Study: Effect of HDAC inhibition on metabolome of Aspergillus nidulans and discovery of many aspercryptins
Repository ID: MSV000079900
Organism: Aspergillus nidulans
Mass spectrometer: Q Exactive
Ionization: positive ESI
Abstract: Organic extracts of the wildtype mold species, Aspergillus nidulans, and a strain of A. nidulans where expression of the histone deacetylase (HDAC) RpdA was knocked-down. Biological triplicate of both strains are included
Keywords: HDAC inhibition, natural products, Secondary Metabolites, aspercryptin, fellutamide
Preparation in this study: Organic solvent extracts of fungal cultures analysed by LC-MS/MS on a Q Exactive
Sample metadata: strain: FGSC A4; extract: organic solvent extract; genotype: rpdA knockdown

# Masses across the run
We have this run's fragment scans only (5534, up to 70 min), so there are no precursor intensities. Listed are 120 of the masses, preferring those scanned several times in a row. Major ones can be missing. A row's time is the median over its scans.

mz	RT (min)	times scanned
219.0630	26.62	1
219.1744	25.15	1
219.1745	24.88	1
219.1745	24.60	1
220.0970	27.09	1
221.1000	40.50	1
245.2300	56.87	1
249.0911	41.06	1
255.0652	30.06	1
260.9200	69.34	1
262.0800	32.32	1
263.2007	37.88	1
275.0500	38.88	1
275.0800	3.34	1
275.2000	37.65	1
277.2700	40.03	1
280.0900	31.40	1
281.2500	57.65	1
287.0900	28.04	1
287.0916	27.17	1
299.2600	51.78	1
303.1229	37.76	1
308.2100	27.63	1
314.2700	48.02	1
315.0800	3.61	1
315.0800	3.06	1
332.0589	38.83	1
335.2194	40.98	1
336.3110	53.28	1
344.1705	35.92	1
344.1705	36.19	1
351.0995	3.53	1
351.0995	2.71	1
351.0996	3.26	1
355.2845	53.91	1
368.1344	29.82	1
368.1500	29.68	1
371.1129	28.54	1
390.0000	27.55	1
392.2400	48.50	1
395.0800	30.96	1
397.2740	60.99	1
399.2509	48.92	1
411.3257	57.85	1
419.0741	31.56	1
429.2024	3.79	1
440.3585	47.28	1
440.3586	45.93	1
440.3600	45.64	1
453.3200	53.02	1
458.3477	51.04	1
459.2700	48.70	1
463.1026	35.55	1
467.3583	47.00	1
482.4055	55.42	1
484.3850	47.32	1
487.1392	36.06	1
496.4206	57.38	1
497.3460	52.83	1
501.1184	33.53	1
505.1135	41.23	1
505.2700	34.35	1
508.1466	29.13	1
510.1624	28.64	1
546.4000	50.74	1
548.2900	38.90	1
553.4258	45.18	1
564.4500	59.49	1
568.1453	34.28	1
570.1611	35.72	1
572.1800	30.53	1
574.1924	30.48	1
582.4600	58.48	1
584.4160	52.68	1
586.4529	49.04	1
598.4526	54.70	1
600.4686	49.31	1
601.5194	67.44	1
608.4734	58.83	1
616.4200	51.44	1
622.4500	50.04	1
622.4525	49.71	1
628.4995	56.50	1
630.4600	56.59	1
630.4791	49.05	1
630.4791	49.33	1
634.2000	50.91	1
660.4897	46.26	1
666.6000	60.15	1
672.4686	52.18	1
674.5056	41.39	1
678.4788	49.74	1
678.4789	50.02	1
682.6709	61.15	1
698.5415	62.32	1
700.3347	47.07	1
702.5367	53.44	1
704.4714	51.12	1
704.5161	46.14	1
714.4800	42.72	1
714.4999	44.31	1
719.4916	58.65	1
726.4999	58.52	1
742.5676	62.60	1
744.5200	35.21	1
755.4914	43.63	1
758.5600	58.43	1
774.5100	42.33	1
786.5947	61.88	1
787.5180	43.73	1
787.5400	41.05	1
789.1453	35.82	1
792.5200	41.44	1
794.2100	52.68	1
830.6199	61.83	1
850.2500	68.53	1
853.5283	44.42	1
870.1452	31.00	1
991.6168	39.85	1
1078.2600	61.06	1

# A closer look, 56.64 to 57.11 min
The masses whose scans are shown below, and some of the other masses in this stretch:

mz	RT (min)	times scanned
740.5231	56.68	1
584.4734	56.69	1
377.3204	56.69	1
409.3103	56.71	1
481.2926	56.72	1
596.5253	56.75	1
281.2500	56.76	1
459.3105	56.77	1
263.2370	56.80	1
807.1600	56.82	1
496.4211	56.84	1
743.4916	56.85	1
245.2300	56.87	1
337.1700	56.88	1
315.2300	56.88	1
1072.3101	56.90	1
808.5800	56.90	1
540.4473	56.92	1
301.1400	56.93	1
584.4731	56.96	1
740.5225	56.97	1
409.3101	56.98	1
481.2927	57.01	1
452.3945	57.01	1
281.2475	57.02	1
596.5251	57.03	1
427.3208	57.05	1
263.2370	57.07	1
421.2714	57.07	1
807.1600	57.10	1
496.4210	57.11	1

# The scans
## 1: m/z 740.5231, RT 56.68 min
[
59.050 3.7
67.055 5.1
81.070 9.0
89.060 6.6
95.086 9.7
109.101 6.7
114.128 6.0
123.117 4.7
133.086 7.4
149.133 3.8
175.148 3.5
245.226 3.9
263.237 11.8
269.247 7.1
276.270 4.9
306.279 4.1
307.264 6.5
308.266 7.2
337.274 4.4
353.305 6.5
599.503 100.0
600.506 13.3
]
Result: phosphatidylethanolamine; PE 36:4; C41H74NO8P; [M+H]+.
Fragment ions:
599.503 C39H67O4+ loss of C2H8NO4P
353.305 C22H41O3+
337.274 C21H37O3+
307.264 C20H35O2+
306.279 C20H36NO+
276.270 C19H34N+
269.247 C17H33O2+
263.237 C18H31O+
123.117 C9H15+
114.128 C7H16N+
109.101 C8H13+
95.086 C7H11+
81.070 C6H9+
67.055 C5H7+

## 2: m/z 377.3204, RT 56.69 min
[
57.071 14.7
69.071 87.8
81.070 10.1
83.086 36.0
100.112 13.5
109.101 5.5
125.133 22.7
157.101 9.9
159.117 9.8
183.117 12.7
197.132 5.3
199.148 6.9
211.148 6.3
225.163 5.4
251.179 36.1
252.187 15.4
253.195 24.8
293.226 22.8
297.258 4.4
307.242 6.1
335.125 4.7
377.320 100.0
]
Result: Composition C28H41+; not identified further. Confidence 1.00. Class: Steroids and steroid derivatives.
Fragment ions:
377.320 C28H41+ precursor
297.258 C22H33+ loss of C6H8
293.226 C22H29+ loss of C6H12
253.195 C19H25+ loss of C9H16
252.187 C19H24+•
251.179 C19H23+ loss of C9H18
211.148 C16H19+ loss of C12H22
199.148 C15H19+ loss of C13H22
197.132 C15H17+ loss of C13H24
183.117 C14H15+ loss of C14H26
159.117 C12H15+
157.101 C12H13+
125.133 C9H17+
109.101 C8H13+
83.086 C6H11+
81.070 C6H9+
69.071 C5H9+
57.071 C4H9+

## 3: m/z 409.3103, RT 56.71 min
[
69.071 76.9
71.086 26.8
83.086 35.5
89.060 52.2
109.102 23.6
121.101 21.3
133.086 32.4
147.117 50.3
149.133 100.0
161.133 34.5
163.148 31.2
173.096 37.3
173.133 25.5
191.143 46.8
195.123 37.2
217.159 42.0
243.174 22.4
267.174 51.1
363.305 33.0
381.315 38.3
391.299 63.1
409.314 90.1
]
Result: Composition C28H41O2+; not identified further. A better scan would help confirm this. Confidence 0.97.
Fragment ions:
409.314 C28H41O2+ precursor
391.299 C28H39O+ loss of H2O
381.315 C27H41O+ loss of CO
363.305 C27H39+ loss of CH2O2
267.174 C19H23O+ loss of C9H18O
217.159 C15H21O+ loss of C13H20O
191.143 C13H19O+
173.133 C13H17+
173.096 C12H13O+
163.148 C12H19+
161.133 C12H17+
149.133 C11H17+
147.117 C11H15+
121.101 C9H13+
109.102 C8H13+
83.086 C6H11+
71.086 C5H11+
69.071 C5H9+

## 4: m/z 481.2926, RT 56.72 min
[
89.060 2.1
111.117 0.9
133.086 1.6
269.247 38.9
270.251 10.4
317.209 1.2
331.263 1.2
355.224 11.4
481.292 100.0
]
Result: Ion C28H42NaO5+, likely [M+Na]+ of C28H42O5; structure open. Confidence 0.87. Class: Prenol lipids. This ion alone may not settle the call.
Fragment ions:
481.292 C28H42NaO5+ precursor
355.224 C21H32NaO3+ loss of C7H10O2
269.247 C17H33O2+

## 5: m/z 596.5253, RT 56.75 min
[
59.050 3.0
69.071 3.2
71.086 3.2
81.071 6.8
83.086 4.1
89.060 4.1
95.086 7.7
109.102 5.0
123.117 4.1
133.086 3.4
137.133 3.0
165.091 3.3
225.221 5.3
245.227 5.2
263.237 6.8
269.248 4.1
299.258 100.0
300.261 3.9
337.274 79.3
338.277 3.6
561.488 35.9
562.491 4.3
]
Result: The fragments point to diacylglycerol: DG 15:0_18:2, C36H66O5, [M+NH4]+. Chain lengths come from the fragments; sn-positions and double-bond positions are open.
Fragment ions:
561.488 C36H65O4+ loss of H2O + NH3
337.274 C21H37O3+
299.258 C18H35O3+
269.248 C17H33O2+
263.237 C18H31O+
245.227 C18H29+
225.221 C15H29O+
123.117 C9H15+
109.102 C8H13+
95.086 C7H11+
83.086 C6H11+
81.071 C6H9+

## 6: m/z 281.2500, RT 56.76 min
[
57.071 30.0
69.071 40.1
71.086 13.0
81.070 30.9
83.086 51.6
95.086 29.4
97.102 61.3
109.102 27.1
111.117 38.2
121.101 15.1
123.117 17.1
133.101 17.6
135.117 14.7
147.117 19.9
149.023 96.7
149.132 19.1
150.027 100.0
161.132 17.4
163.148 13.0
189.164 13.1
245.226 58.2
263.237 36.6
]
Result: Fragments with one fitting formula: 83.086 C6H11+, 81.070 C6H9+, 71.086 C5H11+, 69.071 C5H9+, 57.071 C4H9+.

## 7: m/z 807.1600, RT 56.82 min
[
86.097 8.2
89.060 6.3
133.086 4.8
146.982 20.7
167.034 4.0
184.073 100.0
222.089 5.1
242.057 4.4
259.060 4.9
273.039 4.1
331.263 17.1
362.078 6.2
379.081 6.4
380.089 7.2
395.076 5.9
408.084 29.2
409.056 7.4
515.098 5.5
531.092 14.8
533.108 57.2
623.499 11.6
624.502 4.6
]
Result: Fragments with one fitting formula: 89.060 C4H9O2+, 86.097 C5H12N+.

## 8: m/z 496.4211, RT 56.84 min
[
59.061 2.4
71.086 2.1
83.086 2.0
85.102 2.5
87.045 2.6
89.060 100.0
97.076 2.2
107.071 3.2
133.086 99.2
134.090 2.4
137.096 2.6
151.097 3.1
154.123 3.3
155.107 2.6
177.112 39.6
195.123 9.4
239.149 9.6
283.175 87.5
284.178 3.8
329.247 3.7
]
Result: Ion C26H58NO7+, likely [M+NH4]+ of C26H54O7; structure open. Confidence 0.91. Class: Organooxygen compounds.
Fragment ions:
283.175 C12H27O7+
239.149 C10H23O6+
195.123 C8H19O5+

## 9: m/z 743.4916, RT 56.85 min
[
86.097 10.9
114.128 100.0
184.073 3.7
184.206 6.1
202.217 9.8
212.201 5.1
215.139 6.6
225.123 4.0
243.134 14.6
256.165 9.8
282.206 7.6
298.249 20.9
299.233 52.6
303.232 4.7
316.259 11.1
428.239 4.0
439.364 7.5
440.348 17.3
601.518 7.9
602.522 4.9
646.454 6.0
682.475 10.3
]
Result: Tentative composition C36H67N6O10+. Confidence 0.53.
Fragment ions:
682.475 C35H64N5O8+ loss of CH3NO2
439.364 C24H47N4O3+
316.259 C16H34N3O3+
303.232 C20H31O2+
299.233 C16H31N2O3+
282.206 C16H28NO3+
256.165 C12H22N3O3+
243.134 C11H19N2O4+
225.123 C11H17N2O3+
215.139 C10H19N2O3+
212.201 C13H26NO+
202.217 C12H28NO+
184.206 C12H26N+
114.128 C7H16N+
86.097 C5H12N+

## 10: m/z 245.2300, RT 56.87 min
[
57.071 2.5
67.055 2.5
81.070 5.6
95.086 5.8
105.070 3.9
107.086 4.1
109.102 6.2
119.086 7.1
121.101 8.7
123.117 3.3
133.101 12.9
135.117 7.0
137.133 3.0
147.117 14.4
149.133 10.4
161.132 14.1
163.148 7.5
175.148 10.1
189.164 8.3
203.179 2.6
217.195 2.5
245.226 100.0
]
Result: Fragments with one fitting formula: 57.071 C4H9+.

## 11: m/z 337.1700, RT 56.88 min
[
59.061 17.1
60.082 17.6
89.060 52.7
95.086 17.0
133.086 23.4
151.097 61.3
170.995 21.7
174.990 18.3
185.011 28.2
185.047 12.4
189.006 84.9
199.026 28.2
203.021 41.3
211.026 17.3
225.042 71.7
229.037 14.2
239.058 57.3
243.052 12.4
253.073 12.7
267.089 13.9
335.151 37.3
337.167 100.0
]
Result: Likely metal adduct ion. Confidence 0.52.

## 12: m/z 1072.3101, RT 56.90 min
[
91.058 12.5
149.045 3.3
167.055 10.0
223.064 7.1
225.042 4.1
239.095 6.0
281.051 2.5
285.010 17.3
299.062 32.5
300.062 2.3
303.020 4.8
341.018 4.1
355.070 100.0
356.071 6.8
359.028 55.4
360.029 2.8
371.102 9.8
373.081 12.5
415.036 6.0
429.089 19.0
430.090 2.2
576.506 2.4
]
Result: Likely siloxane background ion. Confidence 0.95.

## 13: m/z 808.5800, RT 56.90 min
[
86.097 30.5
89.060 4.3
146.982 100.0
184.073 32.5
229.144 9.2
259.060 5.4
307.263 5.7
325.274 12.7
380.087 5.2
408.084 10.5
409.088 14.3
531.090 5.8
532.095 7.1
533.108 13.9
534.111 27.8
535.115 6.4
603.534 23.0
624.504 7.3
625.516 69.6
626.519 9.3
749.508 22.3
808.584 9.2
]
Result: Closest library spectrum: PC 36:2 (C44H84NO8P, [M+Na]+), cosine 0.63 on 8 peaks; too weak to name it. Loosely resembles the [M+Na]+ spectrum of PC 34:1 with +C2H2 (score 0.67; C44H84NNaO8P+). Mass differences fit C3H9N to 749.508. Fragments with one fitting formula: 86.097 C5H12N+.

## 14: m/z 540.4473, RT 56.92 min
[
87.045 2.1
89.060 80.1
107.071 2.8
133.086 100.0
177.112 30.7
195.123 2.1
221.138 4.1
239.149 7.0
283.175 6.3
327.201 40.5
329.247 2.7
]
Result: Tentatively CCCCCCCCCCCCCCOCCOCCOCCOCCOCCOCCOCCO or a related isomer (C28H58O8, [M+NH4]+). Confidence 0.60. Class: Organooxygen compounds.
Fragment ions:
327.201 C14H31O8+
283.175 C12H27O7+
239.149 C10H23O6+

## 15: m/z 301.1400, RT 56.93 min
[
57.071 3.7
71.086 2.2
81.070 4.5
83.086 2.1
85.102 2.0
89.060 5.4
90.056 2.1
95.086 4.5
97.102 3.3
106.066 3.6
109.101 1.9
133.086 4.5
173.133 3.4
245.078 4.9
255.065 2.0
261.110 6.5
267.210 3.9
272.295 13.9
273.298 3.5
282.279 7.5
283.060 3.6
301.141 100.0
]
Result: Mass differences fit C4H8 to 245.078. Fragments with one fitting formula: 173.133 C13H17+, 109.101 C8H13+, 106.066 C7H8N+, 97.102 C7H13+, 95.086 C7H11+, 90.056 C3H8NO2+, 89.060 C4H9O2+, 85.102 C6H13+, 83.086 C6H11+, 81.070 C6H9+, 71.086 C5H11+, 57.071 C4H9+. Commonly read as 89.060 (polyethylene glycol unit), though other structures fit.

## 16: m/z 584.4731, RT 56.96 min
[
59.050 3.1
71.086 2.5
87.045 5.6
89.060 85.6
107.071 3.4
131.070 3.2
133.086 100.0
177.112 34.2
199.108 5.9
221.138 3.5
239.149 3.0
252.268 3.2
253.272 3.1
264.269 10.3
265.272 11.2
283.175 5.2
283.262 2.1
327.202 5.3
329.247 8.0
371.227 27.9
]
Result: Tentatively CCCCCCCCCCCCCCOCCOCCOCCOCCOCCOCCOCCOCCO or a related isomer (C30H62O9, [M+NH4]+). Confidence 0.58. Class: Organooxygen compounds.
Fragment ions:
371.227 C16H35O9+
327.202 C14H31O8+
283.175 C12H27O7+
264.269 C18H34N+
177.112 C8H17O4+
133.086 C6H13O3+
89.060 C4H9O2+
87.045 C4H7O2+

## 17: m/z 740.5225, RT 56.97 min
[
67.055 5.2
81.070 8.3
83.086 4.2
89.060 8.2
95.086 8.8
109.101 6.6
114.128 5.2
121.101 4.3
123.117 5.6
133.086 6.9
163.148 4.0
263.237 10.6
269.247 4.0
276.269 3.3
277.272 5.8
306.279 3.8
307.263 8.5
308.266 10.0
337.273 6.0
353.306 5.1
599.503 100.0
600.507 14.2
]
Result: Fragments are those of a phosphatidylethanolamine. Mass fits PE 36:4, C41H74NO8P, as [M+H]+. Only the total of carbons and double bonds is known.
Fragment ions:
599.503 C39H67O4+ loss of C2H8NO4P
353.306 C22H41O3+
307.263 C20H35O2+
269.247 C17H33O2+
263.237 C18H31O+
123.117 C9H15+
121.101 C9H13+
114.128 C7H16N+
109.101 C8H13+
95.086 C7H11+
83.086 C6H11+
81.070 C6H9+
67.055 C5H7+

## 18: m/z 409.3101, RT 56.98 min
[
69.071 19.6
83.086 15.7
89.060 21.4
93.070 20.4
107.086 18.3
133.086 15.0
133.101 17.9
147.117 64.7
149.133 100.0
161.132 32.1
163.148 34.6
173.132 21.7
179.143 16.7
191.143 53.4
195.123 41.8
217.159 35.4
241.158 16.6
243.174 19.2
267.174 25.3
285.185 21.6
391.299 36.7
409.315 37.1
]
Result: Composition C28H41O2+; not identified further. Confidence 0.99.
Fragment ions:
409.315 C28H41O2+ precursor
391.299 C28H39O+ loss of H2O
285.185 C19H25O2+ loss of C9H16
267.174 C19H23O+ loss of C9H18O
243.174 C17H23O+ loss of C11H18O
241.158 C17H21O+ loss of C11H20O
217.159 C15H21O+ loss of C13H20O
191.143 C13H19O+
179.143 C12H19O+
173.132 C13H17+
163.148 C12H19+
161.132 C12H17+
149.133 C11H17+
147.117 C11H15+
133.101 C10H13+
107.086 C8H11+
93.070 C7H9+
83.086 C6H11+
69.071 C5H9+

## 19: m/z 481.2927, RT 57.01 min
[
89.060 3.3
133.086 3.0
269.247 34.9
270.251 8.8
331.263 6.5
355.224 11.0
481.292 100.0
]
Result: Tentative composition C28H42NaO5+. This ion alone may not settle the call. Confidence 0.71.
Fragment ions:
481.292 C28H42NaO5+ precursor
355.224 C21H32NaO3+ loss of C7H10O2
269.247 C17H33O2+

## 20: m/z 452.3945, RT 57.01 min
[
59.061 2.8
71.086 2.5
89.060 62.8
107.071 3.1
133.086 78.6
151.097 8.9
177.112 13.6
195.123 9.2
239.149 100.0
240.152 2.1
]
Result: [M+NH4]+ of C24H50O6; probably CCCCCCCCCCCCCCOCCOCCOCCOCCOCCO or a near isomer. Confidence 0.75. Class: Organooxygen compounds.
Fragment ions:
239.149 C10H23O6+
195.123 C8H19O5+
151.097 C6H15O4+

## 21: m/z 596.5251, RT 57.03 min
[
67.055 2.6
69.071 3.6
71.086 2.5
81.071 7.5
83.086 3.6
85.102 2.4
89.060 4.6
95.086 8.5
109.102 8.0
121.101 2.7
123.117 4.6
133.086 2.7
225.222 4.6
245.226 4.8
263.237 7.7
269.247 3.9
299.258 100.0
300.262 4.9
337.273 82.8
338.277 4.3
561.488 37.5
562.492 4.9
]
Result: Fragments are those of a diacylglycerol. Mass fits DG 15:0_18:2, C36H66O5, as [M+NH4]+.
Fragment ions:
561.488 C36H65O4+ loss of H2O + NH3
337.273 C21H37O3+
299.258 C18H35O3+
263.237 C18H31O+
245.226 C18H29+
225.222 C15H29O+
123.117 C9H15+
109.102 C8H13+
95.086 C7H11+
81.071 C6H9+

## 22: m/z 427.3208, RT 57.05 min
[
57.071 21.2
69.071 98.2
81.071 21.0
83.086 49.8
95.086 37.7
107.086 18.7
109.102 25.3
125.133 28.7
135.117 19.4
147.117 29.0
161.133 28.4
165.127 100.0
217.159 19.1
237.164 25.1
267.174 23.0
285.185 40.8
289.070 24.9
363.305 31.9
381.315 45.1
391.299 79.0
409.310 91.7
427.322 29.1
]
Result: Composition C28H43O3+; not identified further. Confidence 0.99.
Fragment ions:
427.322 C28H43O3+ precursor
409.310 C28H41O2+ loss of H2O
391.299 C28H39O+ loss of 2 H2O
381.315 C27H41O+ loss of CH2O2
363.305 C27H39+ loss of CH2O2 + H2O
285.185 C19H25O2+ loss of C9H18O
267.174 C19H23O+ loss of C9H20O2
237.164 C18H21+ loss of C10H22O3
217.159 C15H21O+
165.127 C11H17O+
161.133 C12H17+
147.117 C11H15+
135.117 C10H15+
125.133 C9H17+
109.102 C8H13+
107.086 C8H11+
95.086 C7H11+
83.086 C6H11+
81.071 C6H9+
69.071 C5H9+
57.071 C4H9+

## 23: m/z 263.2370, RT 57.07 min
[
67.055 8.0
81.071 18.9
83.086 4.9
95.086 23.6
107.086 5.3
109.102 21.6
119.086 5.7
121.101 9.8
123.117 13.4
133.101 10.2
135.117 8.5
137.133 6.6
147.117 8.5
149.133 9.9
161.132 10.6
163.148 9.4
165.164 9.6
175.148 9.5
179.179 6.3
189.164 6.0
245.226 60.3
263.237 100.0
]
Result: Composition C18H31O+; not identified further. May be an in-source fragment. Confidence 1.00.
Fragment ions:
263.237 C18H31O+ precursor
245.226 C18H29+ loss of H2O
189.164 C14H21+ loss of C4H10O
179.179 C13H23+ loss of C5H8O
175.148 C13H19+ loss of C5H12O
165.164 C12H21+ loss of C6H10O
163.148 C12H19+ loss of C6H12O
161.132 C12H17+ loss of C6H14O
149.133 C11H17+ loss of C7H14O
147.117 C11H15+ loss of C7H16O
137.133 C10H17+ loss of C8H14O
135.117 C10H15+ loss of C8H16O
133.101 C10H13+ loss of C8H18O
123.117 C9H15+ loss of C9H16O
121.101 C9H13+ loss of C9H18O
119.086 C9H11+ loss of C9H20O
109.102 C8H13+ loss of C10H18O
107.086 C8H11+ loss of C10H20O
95.086 C7H11+ loss of C11H20O
83.086 C6H11+ loss of C12H20O
81.071 C6H9+ loss of C12H22O
67.055 C5H7+ loss of C13H24O

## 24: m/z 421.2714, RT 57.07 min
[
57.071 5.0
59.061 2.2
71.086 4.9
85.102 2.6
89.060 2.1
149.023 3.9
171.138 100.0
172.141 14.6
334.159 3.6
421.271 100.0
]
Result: Candidate ion formulas, none certain: C21H42O6P+, score 0.59; C23H37N2O5+, score 0.09; C26H38NaO3+, score 0.08. Top candidate: [M+H]+ of C21H41O6P. If C21H42O6P+: fragments: 171.138 C10H19O2+, 71.086 C5H11+, 57.071 C4H9+.

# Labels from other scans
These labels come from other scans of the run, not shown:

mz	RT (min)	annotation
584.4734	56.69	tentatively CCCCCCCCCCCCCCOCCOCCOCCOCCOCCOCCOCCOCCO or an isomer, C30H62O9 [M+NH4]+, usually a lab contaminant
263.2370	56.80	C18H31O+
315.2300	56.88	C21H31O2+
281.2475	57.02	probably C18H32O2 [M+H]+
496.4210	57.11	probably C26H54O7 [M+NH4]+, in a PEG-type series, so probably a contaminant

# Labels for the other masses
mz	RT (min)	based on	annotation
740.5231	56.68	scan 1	PE 36:4, C41H74NO8P [M+H]+
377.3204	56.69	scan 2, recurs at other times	C28H41+ (perhaps background, or a peak's tail)
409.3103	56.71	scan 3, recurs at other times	probably C28H41O2+ (perhaps background, or a peak's tail)
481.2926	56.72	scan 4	probably C28H42O5 [M+Na]+
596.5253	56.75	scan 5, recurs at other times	DG 15:0_18:2, C36H66O5 [M+NH4]+ (perhaps background, or a peak's tail)
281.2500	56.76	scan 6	unassigned
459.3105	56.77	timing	probably [M+H]+ of the molecule that gives 481.2926 (C28H42O5)
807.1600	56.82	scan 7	unassigned
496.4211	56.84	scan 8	probably C26H54O7 [M+NH4]+, in a PEG-type series, so probably a contaminant
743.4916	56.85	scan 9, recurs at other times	tentatively C36H67N6O10+ (perhaps background, or a peak's tail)
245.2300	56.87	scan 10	unassigned
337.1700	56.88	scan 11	probably a metal adduct ion
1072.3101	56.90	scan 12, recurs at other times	probably a siloxane background ion (perhaps background, or a peak's tail)
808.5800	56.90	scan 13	unassigned
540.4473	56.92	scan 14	tentatively CCCCCCCCCCCCCCOCCOCCOCCOCCOCCOCCOCCO or an isomer, C28H58O8 [M+NH4]+, usually a lab contaminant
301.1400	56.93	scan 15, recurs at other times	unassigned (perhaps background, or a peak's tail)
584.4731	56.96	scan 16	tentatively CCCCCCCCCCCCCCOCCOCCOCCOCCOCCOCCOCCOCCO or an isomer, C30H62O9 [M+NH4]+, usually a lab contaminant
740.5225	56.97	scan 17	PE 36:4, C41H74NO8P [M+H]+
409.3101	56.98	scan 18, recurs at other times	C28H41O2+ (perhaps background, or a peak's tail)
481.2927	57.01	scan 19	tentatively C28H42NaO5+
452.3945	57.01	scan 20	likely CCCCCCCCCCCCCCOCCOCCOCCOCCOCCO or an isomer, C24H50O6 [M+NH4]+, usually a lab contaminant
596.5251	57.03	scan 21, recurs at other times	DG 15:0_18:2, C36H66O5 [M+NH4]+ (perhaps background, or a peak's tail)
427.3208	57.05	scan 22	C28H43O3+
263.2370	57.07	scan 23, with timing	probably [M+H-H2O]+ of the molecule that gives 281.2475 (C18H32O2)
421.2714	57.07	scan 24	unassigned
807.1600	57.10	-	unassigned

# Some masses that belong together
- At 56.72 min, 2 masses probably come from one molecule, C28H42O5: 481.2926 [M+Na]+ and 459.3105 [M+H]+.
- At 57.02 min, 2 masses probably come from one molecule, C18H32O2: 281.2475 [M+H]+ and 263.2370 [M+H-H2O]+.